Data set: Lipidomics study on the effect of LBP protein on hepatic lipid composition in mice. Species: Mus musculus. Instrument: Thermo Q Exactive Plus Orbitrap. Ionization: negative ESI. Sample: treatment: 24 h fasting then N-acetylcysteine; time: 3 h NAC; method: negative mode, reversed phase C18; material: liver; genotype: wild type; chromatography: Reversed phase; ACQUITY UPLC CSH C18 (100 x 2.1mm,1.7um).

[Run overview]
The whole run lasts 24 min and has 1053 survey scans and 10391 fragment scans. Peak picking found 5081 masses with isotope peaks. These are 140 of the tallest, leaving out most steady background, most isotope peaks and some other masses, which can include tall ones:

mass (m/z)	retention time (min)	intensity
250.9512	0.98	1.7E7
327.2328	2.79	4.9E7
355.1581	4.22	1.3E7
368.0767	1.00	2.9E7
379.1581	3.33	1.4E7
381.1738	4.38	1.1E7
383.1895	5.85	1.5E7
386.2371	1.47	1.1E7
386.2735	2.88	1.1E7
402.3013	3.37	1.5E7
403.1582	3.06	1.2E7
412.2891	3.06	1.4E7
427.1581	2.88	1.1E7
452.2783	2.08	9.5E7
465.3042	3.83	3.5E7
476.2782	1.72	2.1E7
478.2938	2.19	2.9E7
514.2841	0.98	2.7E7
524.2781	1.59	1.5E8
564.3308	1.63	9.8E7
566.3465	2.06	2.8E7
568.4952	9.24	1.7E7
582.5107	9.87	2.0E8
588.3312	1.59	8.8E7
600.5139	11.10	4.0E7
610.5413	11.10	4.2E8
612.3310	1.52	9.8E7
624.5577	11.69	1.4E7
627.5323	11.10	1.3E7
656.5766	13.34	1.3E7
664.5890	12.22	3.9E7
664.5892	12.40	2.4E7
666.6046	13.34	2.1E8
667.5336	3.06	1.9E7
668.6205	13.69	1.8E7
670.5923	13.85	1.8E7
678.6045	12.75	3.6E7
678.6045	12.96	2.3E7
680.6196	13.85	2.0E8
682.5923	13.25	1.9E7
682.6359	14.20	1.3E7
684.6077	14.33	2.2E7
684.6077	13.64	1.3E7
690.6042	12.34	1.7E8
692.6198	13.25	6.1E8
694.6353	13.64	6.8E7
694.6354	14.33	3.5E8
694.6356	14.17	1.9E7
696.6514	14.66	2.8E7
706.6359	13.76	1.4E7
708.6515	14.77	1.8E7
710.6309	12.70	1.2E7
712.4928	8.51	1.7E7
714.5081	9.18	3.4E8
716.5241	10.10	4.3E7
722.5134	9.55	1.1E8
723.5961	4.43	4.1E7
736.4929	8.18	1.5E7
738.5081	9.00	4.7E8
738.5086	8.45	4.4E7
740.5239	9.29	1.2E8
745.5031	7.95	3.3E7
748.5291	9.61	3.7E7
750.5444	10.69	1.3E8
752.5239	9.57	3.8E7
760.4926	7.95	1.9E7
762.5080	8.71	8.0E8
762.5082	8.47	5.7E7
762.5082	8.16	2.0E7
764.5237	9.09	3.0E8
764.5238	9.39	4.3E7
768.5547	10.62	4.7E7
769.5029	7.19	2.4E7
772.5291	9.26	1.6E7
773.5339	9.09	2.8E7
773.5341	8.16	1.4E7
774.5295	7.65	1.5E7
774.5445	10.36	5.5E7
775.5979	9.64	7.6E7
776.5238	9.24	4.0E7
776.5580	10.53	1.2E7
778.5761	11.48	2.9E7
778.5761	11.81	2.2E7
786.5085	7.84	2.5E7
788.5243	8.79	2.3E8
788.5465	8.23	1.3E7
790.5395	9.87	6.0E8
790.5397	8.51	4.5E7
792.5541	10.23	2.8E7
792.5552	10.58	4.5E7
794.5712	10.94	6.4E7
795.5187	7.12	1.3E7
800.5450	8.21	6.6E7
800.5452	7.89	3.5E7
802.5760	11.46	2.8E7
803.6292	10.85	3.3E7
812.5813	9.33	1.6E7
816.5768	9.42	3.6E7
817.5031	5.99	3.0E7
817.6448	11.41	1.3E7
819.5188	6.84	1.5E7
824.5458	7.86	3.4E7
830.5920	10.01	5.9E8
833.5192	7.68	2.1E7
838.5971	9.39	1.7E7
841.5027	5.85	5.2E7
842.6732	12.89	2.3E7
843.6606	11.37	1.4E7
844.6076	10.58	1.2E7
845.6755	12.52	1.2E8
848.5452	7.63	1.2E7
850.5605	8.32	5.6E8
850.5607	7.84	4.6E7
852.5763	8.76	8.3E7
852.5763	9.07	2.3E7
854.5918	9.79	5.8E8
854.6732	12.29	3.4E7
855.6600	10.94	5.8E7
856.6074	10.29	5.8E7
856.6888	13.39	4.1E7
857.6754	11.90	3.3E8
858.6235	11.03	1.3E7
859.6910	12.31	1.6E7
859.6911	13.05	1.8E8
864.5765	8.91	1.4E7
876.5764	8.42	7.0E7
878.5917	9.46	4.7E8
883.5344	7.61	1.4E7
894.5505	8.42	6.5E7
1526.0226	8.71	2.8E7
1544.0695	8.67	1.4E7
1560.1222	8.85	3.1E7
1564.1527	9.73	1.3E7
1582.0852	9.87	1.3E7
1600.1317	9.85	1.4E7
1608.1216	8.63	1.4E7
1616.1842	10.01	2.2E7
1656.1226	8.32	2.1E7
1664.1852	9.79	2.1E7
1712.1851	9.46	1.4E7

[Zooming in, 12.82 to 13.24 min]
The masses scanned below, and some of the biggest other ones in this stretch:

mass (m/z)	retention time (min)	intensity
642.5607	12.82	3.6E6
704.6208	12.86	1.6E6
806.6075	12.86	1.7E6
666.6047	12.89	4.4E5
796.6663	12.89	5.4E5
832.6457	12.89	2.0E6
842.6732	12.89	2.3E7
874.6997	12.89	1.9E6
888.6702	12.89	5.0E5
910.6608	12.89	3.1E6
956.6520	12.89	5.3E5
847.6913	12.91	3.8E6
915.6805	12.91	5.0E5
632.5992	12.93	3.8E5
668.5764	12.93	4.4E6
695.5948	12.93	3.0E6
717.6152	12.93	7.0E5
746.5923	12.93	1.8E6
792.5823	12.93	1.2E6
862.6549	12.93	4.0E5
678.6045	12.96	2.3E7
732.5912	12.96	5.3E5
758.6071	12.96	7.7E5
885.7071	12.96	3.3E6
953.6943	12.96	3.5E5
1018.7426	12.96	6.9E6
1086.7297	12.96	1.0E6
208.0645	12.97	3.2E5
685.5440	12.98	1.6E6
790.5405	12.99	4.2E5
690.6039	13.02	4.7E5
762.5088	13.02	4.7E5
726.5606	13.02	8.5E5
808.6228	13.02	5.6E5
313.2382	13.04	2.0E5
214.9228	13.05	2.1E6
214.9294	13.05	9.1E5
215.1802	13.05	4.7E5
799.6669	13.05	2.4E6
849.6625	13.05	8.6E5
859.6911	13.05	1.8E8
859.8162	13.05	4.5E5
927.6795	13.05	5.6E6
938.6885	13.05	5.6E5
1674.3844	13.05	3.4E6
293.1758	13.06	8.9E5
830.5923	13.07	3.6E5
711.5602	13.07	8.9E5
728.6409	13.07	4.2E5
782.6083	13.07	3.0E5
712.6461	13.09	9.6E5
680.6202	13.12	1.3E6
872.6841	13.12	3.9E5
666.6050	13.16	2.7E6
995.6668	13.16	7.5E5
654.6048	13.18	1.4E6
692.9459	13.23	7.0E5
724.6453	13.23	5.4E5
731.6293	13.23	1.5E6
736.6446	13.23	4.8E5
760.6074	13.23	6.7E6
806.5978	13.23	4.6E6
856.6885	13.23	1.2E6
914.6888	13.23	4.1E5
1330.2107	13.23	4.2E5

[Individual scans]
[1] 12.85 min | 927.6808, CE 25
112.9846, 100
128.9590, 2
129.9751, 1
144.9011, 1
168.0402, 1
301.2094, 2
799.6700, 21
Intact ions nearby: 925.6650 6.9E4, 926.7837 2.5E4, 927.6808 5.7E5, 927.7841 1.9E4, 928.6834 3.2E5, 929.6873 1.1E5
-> Composition C49H97N2NaO10P-; not identified further. Another ion of the same compound would help confirm this. (p = 0.93).
Assigned peaks: 112.9846: C2H2NaO4-; 799.6700: C46H92N2O6P-

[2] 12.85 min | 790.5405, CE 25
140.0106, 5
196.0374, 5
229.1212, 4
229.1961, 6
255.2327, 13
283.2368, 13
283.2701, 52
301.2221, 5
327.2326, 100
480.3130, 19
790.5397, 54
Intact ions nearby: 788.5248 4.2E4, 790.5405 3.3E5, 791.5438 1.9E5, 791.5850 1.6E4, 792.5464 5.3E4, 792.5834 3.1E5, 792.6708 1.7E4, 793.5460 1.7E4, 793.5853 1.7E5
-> Ion C45H77NO8P-, likely [M-H]- of C45H78NO8P; structure open. (p = 0.99). Class: Glycerophospholipids.
Assigned peaks: 196.0374: C5H11NO5P-; 229.1212: C8H22O5P-; 229.1961: C17H25-; 255.2327: C16H31O2-; 327.2326: C22H31O2-; 790.5397: C45H77NO8P- (precursor)

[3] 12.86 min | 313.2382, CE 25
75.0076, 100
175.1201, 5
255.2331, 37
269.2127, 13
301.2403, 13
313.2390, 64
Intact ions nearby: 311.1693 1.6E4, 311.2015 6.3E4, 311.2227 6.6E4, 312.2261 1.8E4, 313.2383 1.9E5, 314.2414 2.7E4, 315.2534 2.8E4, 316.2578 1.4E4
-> Ion C18H33O4-, likely [M-H]- of C18H34O4; structure open.

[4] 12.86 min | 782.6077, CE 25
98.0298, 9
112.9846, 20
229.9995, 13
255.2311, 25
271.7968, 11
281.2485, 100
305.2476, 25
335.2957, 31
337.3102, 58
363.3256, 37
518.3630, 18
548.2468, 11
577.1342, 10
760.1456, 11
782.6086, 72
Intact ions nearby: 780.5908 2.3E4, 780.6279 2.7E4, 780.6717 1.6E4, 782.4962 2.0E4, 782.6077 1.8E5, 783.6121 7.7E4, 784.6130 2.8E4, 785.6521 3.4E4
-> Composition C45H85NO7P-; not identified further. (p = 1.00). Class: Glycerophospholipids.
Assigned peaks: 281.2485: C18H33O2-; 305.2476: C20H33O2-; 335.2957: C22H39O2-; 337.3102: C22H41O2-; 363.3256: C24H43O2-; 782.6086: C45H85NO7P- (precursor)

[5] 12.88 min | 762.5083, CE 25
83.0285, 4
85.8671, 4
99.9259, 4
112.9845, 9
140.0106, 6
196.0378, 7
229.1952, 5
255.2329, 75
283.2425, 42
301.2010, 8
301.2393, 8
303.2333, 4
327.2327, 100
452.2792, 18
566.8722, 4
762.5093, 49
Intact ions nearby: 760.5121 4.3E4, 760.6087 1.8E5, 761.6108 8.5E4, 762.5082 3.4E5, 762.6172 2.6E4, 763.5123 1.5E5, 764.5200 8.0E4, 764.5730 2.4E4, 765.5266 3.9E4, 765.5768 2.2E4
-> [M-H]- of PE 16:0_22:6, C43H74NO8P (rule-based lipid annotation).
Assigned peaks: 196.0378: C5H11NO5P-; 229.1952: C17H25-; 255.2329: C16H31O2-; 283.2425: C21H31-; 301.2010: C16H29O5-; 327.2327: C22H31O2-; 762.5093: C43H73NO8P- (precursor)

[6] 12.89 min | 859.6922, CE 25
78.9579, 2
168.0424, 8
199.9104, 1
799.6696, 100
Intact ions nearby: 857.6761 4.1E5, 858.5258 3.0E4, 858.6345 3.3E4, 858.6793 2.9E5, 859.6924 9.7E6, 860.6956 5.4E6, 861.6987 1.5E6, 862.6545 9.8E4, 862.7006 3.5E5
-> Ion C48H96N2O8P-, likely [M+HCOO]- of C47H95N2O6P; structure open. (p = 0.90).
Assigned peaks: 168.0424: C4H11NO4P-; 799.6696: C46H92N2O6P- (C2H4O2 lost)

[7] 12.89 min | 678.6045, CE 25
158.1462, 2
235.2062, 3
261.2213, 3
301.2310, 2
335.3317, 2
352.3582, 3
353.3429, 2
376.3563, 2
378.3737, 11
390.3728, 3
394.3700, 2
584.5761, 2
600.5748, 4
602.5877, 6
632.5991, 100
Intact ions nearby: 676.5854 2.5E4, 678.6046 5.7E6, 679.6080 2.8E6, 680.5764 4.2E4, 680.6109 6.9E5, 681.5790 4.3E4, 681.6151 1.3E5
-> Composition C42H80NO5-; not identified further. (p = 1.00).
Assigned peaks: 378.3737: C25H48NO-; 602.5877: C40H76NO2- (C2H4O3 lost); 632.5991: C41H78NO3- (CH2O2 lost)

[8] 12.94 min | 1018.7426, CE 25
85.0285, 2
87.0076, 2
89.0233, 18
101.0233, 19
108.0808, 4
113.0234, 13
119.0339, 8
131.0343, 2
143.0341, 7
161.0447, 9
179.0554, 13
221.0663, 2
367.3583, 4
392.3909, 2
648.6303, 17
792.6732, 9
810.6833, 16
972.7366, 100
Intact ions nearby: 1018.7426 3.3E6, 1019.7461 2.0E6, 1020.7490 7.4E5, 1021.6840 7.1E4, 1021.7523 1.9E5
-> Composition C55H104NO15-; not identified further. (p = 0.99). Class: Sphingolipids.
Assigned peaks: 101.0233: C4H5O3-; 113.0234: C5H5O3-; 119.0339: C4H7O4-; 143.0341: C6H7O4-; 161.0447: C6H9O5-; 179.0554: C6H11O6-; 367.3583: C24H47O2-; 648.6303: C42H82NO3-; 792.6732: C48H90NO7-; 810.6833: C48H92NO8-; 972.7366: C54H102NO13- (CH2O2 lost)

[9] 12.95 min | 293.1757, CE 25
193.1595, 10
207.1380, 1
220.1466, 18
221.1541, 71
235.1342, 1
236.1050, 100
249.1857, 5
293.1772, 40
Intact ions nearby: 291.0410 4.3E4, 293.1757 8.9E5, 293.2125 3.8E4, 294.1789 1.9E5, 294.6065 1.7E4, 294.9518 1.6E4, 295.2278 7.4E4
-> Composition C17H25O4-; not identified further. (p = 1.00).
Assigned peaks: 193.1595: C13H21O-; 220.1466: C14H20O2-•; 221.1541: C14H21O2- (C3H4O2 lost); 236.1050: C13H16O4-•; 249.1857: C16H25O2- (CO2 lost); 293.1772: C17H25O4- (precursor)

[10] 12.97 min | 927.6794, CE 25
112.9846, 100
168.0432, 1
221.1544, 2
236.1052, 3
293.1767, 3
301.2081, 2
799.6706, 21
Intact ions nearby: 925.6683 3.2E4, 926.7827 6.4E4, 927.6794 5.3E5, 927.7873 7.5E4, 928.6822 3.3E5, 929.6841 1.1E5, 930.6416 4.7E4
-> Elutes with scan 6, and the two masses fit one molecule, C47H95N2O6P, as [M+HCOO]- there and [M+HCOO+HCOONa]- here. The ion is then C49H97N2NaO10P-.
Assigned peaks: 112.9846: C2H2NaO4-; 799.6706: C46H92N2O6P-

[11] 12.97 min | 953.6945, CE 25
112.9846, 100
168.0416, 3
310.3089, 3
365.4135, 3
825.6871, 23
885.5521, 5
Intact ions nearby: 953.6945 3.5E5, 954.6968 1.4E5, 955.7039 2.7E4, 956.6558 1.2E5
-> Best ion formula, uncertain: C51H99N2NaO10P-. Another ion of the same compound would help confirm this. (p = 0.71).
Assigned peaks: 112.9846: C2H2NaO4-; 825.6871: C48H94N2O6P-

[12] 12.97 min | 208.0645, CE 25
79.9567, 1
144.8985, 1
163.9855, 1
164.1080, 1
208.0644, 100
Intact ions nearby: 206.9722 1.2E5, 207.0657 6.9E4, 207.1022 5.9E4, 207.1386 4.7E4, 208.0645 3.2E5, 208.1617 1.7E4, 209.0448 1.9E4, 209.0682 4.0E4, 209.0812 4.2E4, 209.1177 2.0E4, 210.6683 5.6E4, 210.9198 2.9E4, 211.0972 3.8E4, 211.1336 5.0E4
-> Best ion formula, uncertain: C7H14NO4S-. The call may need more than this one scan.

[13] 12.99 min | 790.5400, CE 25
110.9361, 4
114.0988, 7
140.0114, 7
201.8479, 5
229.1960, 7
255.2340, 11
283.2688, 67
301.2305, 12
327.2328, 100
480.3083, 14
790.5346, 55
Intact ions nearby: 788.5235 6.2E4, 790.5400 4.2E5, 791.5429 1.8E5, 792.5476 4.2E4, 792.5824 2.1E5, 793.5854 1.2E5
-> Ion C45H77NO8P-, likely [M-H]- of C45H78NO8P; structure open. (p = 0.99). Class: Glycerophospholipids.
Assigned peaks: 140.0114: C2H7NO4P-; 229.1960: C17H25-; 327.2328: C22H31O2-; 480.3083: C23H47NO7P-; 790.5346: C45H77NO8P- (precursor)

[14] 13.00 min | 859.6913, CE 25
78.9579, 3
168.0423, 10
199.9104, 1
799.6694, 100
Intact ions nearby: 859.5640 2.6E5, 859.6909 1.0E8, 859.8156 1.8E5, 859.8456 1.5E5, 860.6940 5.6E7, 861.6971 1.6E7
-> Ion C48H96N2O8P-, likely [M+HCOO]- of C47H95N2O6P; structure open. (p = 0.90).
Assigned peaks: 168.0423: C4H11NO4P-; 799.6694: C46H92N2O6P- (C2H4O2 lost)

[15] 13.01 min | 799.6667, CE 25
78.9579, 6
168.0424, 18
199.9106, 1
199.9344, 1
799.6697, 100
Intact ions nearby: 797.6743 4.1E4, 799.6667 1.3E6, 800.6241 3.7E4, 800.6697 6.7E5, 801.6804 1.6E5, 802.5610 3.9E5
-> Comes out with scan 6, which has this ion among its fragments, so it may be a piece broken off in the ion source. Going by this scan only: Ion C46H92N2O6P-, likely [M-H]- of C46H93N2O6P; structure open. (p = 0.84).
Assigned peaks: 168.0424: C4H11NO4P-; 799.6697: C46H92N2O6P- (precursor)

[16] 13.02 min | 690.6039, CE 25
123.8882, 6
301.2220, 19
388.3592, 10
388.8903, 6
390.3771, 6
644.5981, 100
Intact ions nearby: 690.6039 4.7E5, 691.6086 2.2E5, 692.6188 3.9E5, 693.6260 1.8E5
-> Composition C43H80NO5-; not identified further. (p = 1.00). Class: Sphingolipids.
Assigned peaks: 388.3592: C26H46NO-; 644.5981: C42H78NO3- (CH2O2 lost)

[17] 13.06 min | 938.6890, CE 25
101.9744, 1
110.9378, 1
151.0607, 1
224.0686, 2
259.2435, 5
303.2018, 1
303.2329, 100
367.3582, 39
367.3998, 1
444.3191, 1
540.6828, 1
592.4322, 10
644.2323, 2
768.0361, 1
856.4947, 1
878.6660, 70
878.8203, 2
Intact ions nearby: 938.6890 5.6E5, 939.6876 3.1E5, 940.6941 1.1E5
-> The fragments point to phosphatidylcholine: PC 20:4_24:0, C52H96NO8P, [M+HCOO]-.
Assigned peaks: 259.2435: C19H31-; 303.2329: C20H31O2-; 367.3582: C24H47O2-; 592.4322: C35H60O7-•; 878.6660: C51H93NO8P- (C2H4O2 lost)

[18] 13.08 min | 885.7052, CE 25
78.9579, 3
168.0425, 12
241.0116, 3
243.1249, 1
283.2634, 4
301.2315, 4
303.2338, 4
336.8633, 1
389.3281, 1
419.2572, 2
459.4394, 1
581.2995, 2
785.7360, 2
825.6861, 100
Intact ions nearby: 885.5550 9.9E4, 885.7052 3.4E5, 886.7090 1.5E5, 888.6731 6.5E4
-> Level 3: SM 44:2;O2 | C49H97N2O6P | [M+HCOO]-.
Assigned peaks: 168.0425: C4H11NO4P-; 825.6861: C48H94N2O6P- (C2H4O2 lost)

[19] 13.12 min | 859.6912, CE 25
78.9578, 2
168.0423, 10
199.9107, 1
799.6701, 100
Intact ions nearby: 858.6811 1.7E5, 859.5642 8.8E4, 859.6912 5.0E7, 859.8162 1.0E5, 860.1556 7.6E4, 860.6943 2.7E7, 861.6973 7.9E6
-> Ion C48H96N2O8P-, likely [M+HCOO]- of C47H95N2O6P; structure open. (p = 0.90).
Assigned peaks: 168.0423: C4H11NO4P-; 799.6701: C46H92N2O6P- (C2H4O2 lost)

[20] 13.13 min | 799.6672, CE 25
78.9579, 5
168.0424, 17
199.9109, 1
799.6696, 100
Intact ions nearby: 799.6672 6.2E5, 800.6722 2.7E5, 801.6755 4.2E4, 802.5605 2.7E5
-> This mass peaks at the same time as that of scan 6, whose fragments include this mass, so it may be a piece formed before the scan. Going by this scan only: Ion C46H92N2O6P-, likely [M-H]- of C46H93N2O6P; structure open. (p = 0.84).
Assigned peaks: 168.0424: C4H11NO4P-; 799.6696: C46H92N2O6P- (precursor)

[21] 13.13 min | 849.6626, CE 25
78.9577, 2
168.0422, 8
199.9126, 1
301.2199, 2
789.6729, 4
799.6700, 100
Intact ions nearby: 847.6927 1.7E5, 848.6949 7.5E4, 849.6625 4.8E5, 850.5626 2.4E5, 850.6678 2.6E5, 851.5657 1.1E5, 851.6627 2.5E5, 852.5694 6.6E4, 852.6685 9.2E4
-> This mass peaks at the same time as that of scan 6, and the two masses fit one molecule, C47H95N2O6P, as [M+HCOO]- there and [M+Cl]- here. The ion is then C47H95ClN2O6P-.

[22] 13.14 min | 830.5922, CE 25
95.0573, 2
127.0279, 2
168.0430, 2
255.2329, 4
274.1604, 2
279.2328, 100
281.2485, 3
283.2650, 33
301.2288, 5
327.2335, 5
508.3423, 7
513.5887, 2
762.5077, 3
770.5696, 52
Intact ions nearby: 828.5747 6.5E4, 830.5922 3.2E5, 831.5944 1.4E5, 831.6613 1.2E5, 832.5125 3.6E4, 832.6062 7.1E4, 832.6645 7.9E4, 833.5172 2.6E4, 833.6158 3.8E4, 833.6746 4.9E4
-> [M+HCOO]- of PC 18:0_18:2, C44H84NO8P (rule-based lipid annotation). Double-bond positions are not determined.
Assigned peaks: 255.2329: C16H31O2-; 279.2328: C18H31O2-; 327.2335: C22H31O2-; 770.5696: C43H81NO8P- (C2H4O2 lost)

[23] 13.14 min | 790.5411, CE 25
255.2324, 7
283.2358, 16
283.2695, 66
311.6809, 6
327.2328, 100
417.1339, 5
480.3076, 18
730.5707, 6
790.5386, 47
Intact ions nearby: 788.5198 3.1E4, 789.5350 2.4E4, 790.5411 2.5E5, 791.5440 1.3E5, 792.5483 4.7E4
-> Ion C45H77NO8P-, likely [M-H]- of C45H78NO8P; structure open. (p = 0.98). Class: Glycerophospholipids.
Assigned peaks: 255.2324: C16H31O2-; 327.2328: C22H31O2-; 790.5386: C45H77NO8P- (precursor)

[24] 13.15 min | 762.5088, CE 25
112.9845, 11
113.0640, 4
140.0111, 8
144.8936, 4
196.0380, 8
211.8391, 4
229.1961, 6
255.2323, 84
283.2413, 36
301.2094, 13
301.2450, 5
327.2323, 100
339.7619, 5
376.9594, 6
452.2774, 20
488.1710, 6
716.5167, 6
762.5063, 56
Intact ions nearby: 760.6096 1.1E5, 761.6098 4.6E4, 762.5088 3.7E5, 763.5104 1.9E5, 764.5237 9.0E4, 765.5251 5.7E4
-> Fragments are those of a phosphatidylethanolamine. Mass fits PE 16:0_22:6, C43H74NO8P, as [M-H]-.
Assigned peaks: 140.0111: C2H7NO4P-; 196.0380: C5H11NO5P-; 229.1961: C17H25-; 255.2323: C16H31O2-; 327.2323: C22H31O2-; 452.2774: C21H43NO7P-; 762.5063: C43H73NO8P- (precursor)

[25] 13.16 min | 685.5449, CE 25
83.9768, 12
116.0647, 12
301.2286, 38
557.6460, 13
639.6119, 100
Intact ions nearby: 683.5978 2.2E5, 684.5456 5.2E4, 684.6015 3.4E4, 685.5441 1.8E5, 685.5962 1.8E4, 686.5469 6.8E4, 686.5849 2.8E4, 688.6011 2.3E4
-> Likely inorganic or metal-containing ion. (p = 0.65)

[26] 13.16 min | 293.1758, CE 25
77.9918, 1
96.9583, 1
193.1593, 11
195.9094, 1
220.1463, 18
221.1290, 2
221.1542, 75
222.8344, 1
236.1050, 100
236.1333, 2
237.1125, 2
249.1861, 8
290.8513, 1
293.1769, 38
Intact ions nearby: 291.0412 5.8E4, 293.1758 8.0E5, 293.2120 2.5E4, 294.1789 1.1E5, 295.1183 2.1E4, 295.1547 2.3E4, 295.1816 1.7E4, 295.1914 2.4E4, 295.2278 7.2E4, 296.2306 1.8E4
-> Composition C17H25O4-; not identified further. (p = 1.00).
Assigned peaks: 193.1593: C13H21O-; 220.1463: C14H20O2-•; 221.1542: C14H21O2- (C3H4O2 lost); 236.1050: C13H16O4-•; 249.1861: C16H25O2- (CO2 lost); 293.1769: C17H25O4- (precursor)

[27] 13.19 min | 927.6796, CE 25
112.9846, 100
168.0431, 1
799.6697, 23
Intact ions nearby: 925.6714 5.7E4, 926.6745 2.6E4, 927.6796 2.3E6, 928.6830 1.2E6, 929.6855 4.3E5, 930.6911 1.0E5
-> This mass peaks at the same time as that of scan 6, and the two masses fit one molecule, C47H95N2O6P, as [M+HCOO]- there and [M+HCOO+HCOONa]- here. So this ion is probably C49H97N2NaO10P-.
Assigned peaks: 112.9846: C2H2NaO4-; 799.6697: C46H92N2O6P-

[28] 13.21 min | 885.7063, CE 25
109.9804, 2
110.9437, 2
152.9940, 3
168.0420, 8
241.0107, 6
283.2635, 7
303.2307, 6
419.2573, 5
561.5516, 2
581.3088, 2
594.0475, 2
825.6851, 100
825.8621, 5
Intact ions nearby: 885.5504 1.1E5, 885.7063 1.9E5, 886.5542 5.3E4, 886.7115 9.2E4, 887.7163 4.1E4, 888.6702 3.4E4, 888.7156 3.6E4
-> sphingomyelin; SM 44:2;O2; C49H97N2O6P; [M+HCOO]-.
Assigned peaks: 283.2635: C18H35O2-; 419.2573: C21H40O6P-; 825.6851: C48H94N2O6P- (C2H4O2 lost)

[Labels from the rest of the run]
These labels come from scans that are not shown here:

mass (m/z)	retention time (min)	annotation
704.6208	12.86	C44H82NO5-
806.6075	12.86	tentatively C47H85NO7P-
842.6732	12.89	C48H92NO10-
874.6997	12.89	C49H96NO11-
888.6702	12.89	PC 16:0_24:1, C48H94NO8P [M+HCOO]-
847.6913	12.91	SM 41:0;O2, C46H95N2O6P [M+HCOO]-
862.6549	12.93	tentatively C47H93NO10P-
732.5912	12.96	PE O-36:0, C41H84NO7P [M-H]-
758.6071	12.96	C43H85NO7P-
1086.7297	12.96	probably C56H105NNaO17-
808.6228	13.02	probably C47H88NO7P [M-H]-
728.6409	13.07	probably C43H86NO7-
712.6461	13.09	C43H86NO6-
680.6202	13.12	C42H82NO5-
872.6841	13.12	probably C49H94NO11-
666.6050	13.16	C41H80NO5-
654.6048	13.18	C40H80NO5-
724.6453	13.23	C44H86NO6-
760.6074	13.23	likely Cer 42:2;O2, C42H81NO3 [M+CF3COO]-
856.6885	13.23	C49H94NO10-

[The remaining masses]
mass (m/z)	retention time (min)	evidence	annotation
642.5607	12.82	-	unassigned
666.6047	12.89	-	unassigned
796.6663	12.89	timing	probably [M-H]- of the molecule that gives 842.6732 (C47H91NO8)
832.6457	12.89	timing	probably [M+Cl]- of the molecule that gives 842.6732 (C47H91NO8)
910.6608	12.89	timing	probably [M+HCOO+HCOONa]- of the molecule that gives 842.6732 (C47H91NO8)
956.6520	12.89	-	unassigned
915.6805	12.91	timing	probably [M+HCOO+HCOONa]- of the molecule that gives 847.6913 (SM 41:0;O2)
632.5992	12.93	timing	probably [M-H]- of the molecule that gives 678.6045 (C41H79NO3)
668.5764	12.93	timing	probably [M+Cl]- of the molecule that gives 678.6045 (C41H79NO3)
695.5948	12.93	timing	probably [M+NO3]- of the molecule that gives 678.6045 (C41H79NO3)
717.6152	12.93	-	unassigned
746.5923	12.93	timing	probably [M+HCOO+HCOONa]- of the molecule that gives 678.6045 (C41H79NO3)
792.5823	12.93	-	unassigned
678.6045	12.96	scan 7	C42H80NO5-, which with 632.5992, 668.5764, 695.5948 and 746.5923 fits [M+HCOO]- of C41H79NO3
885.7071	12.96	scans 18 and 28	SM 44:2;O2, C49H97N2O6P [M+HCOO]-
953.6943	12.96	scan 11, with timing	probably [M+HCOO+HCOONa]- of the molecule that gives 885.7071 (SM 44:2;O2)
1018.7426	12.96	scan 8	C55H104NO15-
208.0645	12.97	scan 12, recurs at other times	tentatively C7H14NO4S- (perhaps background, or a peak's tail)
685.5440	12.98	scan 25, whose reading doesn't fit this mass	unassigned
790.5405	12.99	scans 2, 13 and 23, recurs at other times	probably C45H78NO8P [M-H]- (perhaps background, or a peak's tail)
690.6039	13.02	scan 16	C43H80NO5-
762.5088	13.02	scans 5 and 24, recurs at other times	PE 16:0_22:6, C43H74NO8P [M-H]- (perhaps background, or a peak's tail)
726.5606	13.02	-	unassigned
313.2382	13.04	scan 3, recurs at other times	probably C18H34O4 [M-H]- (perhaps background, or a peak's tail)
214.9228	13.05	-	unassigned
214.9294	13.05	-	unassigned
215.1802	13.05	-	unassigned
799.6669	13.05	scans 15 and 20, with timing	C46H92N2O6P-, probably an in-source fragment of the molecule that gives 859.6911 (C47H95N2O6P)
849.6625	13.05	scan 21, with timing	probably [M+Cl]- of the molecule that gives 859.6911 (C47H95N2O6P)
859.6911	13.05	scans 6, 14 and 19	probably C47H95N2O6P [M+HCOO]-
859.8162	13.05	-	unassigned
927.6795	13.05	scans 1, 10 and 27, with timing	probably [M+HCOO+HCOONa]- of the molecule that gives 859.6911 (C47H95N2O6P)
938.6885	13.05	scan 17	PC 20:4_24:0, C52H96NO8P [M+HCOO]-
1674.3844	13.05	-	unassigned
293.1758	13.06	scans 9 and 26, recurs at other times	C17H25O4- (perhaps background, or a peak's tail)
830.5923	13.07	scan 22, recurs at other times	PC 18:0_18:2, C44H84NO8P [M+HCOO]- (perhaps background, or a peak's tail)
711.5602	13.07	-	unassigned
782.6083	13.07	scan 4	C45H85NO7P-
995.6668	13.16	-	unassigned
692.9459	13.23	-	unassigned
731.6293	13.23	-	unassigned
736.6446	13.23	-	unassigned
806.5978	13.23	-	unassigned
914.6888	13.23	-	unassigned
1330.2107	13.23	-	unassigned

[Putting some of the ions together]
- At 12.89 min, 4 masses probably come from one molecule, C47H91NO8: 842.6732 [M+HCOO]-, 796.6663 [M-H]-, 832.6457 [M+Cl]- and 910.6608 [M+HCOO+HCOONa]-.
- At 12.91 min, 2 masses probably come from one molecule, SM 41:0;O2 (C46H95N2O6P): 847.6913 [M+HCOO]- and 915.6805 [M+HCOO+HCOONa]-.
- At 12.96 min, 2 masses probably come from one molecule, SM 44:2;O2 (C49H97N2O6P): 885.7071 [M+HCOO]- and 953.6943 [M+HCOO+HCOONa]-.
- At 12.96 min, 5 masses probably come from one molecule, C41H79NO3: 678.6045 [M+HCOO]-, 632.5992 [M-H]-, 668.5764 [M+Cl]-, 695.5948 [M+NO3]- and 746.5923 [M+HCOO+HCOONa]-.
- At 13.05 min, 4 masses probably come from one molecule, C47H95N2O6P: 859.6911 [M+HCOO]-, 849.6625 [M+Cl]-, 927.6795 [M+HCOO+HCOONa]- and 799.6669 fragment.